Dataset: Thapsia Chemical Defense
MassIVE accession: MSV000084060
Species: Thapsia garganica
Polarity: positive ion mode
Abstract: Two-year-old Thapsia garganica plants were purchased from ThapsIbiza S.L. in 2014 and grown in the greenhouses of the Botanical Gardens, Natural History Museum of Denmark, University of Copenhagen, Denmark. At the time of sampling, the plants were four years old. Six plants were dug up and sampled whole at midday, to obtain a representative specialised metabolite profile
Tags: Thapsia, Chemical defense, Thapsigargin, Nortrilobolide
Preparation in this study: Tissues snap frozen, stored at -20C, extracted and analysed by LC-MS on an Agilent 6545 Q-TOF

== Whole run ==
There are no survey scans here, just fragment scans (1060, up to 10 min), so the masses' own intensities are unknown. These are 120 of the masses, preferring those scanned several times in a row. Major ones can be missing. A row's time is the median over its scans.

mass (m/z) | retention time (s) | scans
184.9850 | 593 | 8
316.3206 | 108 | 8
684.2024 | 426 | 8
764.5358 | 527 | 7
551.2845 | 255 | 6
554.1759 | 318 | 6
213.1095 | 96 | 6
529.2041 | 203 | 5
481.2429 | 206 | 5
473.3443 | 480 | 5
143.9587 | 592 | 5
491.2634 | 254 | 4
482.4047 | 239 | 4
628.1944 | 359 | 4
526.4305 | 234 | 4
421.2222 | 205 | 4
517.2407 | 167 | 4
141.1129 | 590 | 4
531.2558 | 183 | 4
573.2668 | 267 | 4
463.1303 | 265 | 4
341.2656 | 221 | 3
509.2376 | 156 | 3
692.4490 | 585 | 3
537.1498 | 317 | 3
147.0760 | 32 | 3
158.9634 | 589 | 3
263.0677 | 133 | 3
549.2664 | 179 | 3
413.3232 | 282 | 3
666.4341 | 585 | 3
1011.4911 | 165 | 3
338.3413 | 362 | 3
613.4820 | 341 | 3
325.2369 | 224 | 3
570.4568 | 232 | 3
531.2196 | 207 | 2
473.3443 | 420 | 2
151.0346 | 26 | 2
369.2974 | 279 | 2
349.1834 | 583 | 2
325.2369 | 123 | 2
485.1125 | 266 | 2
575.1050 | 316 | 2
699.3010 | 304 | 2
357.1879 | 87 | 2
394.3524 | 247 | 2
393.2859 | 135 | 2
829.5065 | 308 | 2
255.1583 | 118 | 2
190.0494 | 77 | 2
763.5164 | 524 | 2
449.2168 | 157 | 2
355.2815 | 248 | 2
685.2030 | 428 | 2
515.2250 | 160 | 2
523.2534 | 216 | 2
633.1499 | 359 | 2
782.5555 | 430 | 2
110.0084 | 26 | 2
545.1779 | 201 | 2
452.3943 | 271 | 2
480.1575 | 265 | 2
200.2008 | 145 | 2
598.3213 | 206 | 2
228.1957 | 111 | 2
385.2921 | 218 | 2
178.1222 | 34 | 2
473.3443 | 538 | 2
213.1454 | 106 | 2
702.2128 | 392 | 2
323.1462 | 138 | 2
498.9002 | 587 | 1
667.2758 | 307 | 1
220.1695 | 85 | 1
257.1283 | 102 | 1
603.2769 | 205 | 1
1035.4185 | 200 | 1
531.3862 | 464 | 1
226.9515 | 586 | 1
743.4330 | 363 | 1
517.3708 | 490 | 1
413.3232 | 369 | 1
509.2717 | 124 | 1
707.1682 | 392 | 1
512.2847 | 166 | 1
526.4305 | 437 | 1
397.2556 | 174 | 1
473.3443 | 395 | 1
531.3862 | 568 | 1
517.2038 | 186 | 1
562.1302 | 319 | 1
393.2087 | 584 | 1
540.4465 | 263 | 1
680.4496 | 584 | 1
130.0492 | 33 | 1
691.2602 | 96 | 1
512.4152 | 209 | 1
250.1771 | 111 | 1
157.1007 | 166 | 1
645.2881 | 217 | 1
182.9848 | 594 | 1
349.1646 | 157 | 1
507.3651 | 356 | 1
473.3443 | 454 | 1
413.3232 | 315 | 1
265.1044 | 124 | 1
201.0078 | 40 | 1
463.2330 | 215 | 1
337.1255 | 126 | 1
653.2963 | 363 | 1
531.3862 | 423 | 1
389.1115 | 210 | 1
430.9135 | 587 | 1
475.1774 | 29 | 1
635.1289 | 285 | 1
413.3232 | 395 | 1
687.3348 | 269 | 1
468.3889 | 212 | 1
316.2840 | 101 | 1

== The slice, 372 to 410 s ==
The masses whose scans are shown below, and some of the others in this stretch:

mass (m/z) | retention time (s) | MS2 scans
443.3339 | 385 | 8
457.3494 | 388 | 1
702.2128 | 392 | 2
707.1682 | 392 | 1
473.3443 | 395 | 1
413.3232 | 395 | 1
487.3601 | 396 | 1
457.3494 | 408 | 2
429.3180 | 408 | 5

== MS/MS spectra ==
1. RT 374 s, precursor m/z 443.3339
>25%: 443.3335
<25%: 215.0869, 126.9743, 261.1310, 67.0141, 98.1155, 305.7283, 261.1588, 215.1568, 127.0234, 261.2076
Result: C23H48NaO6+; most likely C23H48O6 as [M+Na]+. No structure assigned. Likely class: Organooxygen compounds. This scan alone may not settle the call.
Candidates for C23H48O6 [M+Na]+, with the chance of each:
0.05 CCCCCCCCCCCC(C)OCCOCCOCCOCCOCCO (in silico)
0.05 2-[2-[2-[2-(2-tridecoxyethoxy)ethoxy]ethoxy]ethoxy]ethanol, CCCCCCCCCCCCCOCCOCCOCCOCCOCCO
0.03 CCCCCCCCCC(CCC)OCCOCCOCCOCCOCCO
0.87 none of these
Annotated peaks:
443.3335 = C23H48NaO6+ (precursor)
261.1310 = C10H22NaO6+
215.0869 = C8H16NaO5+
67.0141 = C2H4NaO+

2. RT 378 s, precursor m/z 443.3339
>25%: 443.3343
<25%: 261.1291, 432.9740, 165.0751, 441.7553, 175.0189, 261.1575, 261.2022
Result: Ion formula probably C23H48NaO6+. This scan alone may not settle the call.
Candidates for C23H48O6 [M+Na]+, with the chance of each:
0.21 2-[2-[2-[2-(2-tridecoxyethoxy)ethoxy]ethoxy]ethoxy]ethanol, CCCCCCCCCCCCCOCCOCCOCCOCCOCCO
0.04 CC(C)CCCCCCCCCCOCCOCCOCCOCCOCCO
0.03 CC(C)CC(C)CCCC(C)CCOCCOCCOCCOCCOCCO
0.72 none of these
Annotated peaks:
443.3343 = C23H48NaO6+ (precursor)
261.1291 = C10H22NaO6+
165.0751 = C6H13O5+

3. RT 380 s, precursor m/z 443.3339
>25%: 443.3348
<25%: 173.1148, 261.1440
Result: Ion formula probably C23H48NaO6+. This scan alone may not settle the call.

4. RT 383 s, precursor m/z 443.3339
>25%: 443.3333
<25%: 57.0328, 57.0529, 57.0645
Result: Ion formula probably C23H48NaO6+. This scan alone may not settle the call.
Candidates for C23H48O6 [M+Na]+, with the chance of each:
0.12 2-[2-[2-[2-(2-tridecoxyethoxy)ethoxy]ethoxy]ethoxy]ethanol, CCCCCCCCCCCCCOCCOCCOCCOCCOCCO
0.06 CC(C)CCCCCCCCCCOCCOCCOCCOCCOCCO
0.04 CC(C)CC(C)CCCC(C)CCOCCOCCOCCOCCOCCO
0.03 CC(C)CC(C)CC(C)CC(C)COCCOCCOCCOCCOCCO
0.03 CCC(CCCCCCOCCOCCOCCOCCOCCO)CC(C)C
0.72 none of these
Annotated peaks:
443.3333 = C23H48NaO6+ (precursor)
57.0328 = C3H5O+

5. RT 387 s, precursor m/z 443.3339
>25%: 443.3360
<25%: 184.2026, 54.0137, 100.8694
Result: Ion formula probably C23H48NaO6+. This scan alone may not settle the call.

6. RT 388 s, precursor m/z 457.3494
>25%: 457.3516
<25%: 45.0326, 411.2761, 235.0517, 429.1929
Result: Ion formula probably C24H50NaO6+. This scan alone may not settle the call.
Candidates for C24H50O6 [M+Na]+, with the chance of each:
0.17 CCCCCCCCCCCCCCOCCOCCOCCOCCOCCO
0.83 none of these
Annotated peaks:
457.3516 = C24H50NaO6+ (precursor)
45.0326 = C2H5O+

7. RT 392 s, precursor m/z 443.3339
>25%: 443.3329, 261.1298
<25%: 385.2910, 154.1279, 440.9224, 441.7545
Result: Ion formula probably C23H48NaO6+. Likely class: Organooxygen compounds.
Candidates for C23H48O6 [M+Na]+, with the chance of each:
0.15 2-[2-[2-[2-(2-tridecoxyethoxy)ethoxy]ethoxy]ethoxy]ethanol, CCCCCCCCCCCCCOCCOCCOCCOCCOCCO
0.85 none of these
Annotated peaks:
443.3329 = C23H48NaO6+ (precursor)
261.1298 = C10H22NaO6+

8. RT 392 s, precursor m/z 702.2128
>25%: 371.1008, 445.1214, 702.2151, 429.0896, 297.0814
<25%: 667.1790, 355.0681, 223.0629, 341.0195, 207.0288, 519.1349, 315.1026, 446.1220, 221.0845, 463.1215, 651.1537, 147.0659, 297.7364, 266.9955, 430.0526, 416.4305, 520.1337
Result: Reads as siloxane background ion.

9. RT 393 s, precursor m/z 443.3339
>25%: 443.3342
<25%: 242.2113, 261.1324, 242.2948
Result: Ion formula probably C23H48NaO6+. This scan alone may not settle the call.

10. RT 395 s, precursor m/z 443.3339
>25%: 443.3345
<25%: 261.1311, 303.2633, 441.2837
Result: Ion formula probably C23H48NaO6+. This scan alone may not settle the call.

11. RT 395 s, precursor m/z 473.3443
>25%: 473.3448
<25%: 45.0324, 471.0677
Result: [M+Na]+ of C24H50O7; a weak lead is Hexaethylene glycol monododecyl ether, CCCCCCCCCCCCOCCOCCOCCOCCOCCOCCO or something close to it. This scan alone may not settle the call.
Annotated peaks:
473.3448 = C24H50NaO7+ (precursor)
45.0324 = C2H5O+

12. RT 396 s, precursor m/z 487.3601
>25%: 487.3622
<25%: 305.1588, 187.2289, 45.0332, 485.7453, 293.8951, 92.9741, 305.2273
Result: Ion formula probably C25H52NaO7+. This scan alone may not settle the call.

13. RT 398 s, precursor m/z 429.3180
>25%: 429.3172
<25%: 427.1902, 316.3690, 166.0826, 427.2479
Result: Ion formula probably C22H46NaO6+. This scan alone may not settle the call.

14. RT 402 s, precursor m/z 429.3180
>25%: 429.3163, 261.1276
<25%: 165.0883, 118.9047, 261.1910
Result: The ion is C22H46NaO6+. This scan alone may not settle the call.

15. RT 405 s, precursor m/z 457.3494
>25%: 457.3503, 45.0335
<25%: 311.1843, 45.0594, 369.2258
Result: Ion formula probably C24H50NaO6+. This scan alone may not settle the call.
Candidates for C24H50O6 [M+Na]+, with the chance of each:
0.14 CCCCCCCCCCCCCCOCCOCCOCCOCCOCCO
0.86 none of these
Annotated peaks:
457.3503 = C24H50NaO6+ (precursor)
45.0335 = C2H5O+

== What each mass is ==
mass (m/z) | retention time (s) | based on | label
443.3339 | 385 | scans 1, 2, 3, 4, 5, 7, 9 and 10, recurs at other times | probably C23H48O6 [M+Na]+ (perhaps background, or a peak's tail)
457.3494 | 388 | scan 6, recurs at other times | tentatively C24H50NaO6+ (perhaps background, or a peak's tail)
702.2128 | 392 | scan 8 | probably a siloxane background ion
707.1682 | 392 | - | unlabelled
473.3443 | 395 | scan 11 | tentatively Hexaethylene glycol monododecyl ether or an isomer, C24H50O7 [M+Na]+, usually a lab contaminant
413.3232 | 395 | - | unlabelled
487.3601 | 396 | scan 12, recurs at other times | tentatively C25H52NaO7+ (perhaps background, or a peak's tail)
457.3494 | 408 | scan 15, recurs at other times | tentatively C24H50NaO6+ (perhaps background, or a peak's tail)
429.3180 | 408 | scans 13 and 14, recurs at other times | tentatively C22H46NaO6+ (perhaps background, or a peak's tail)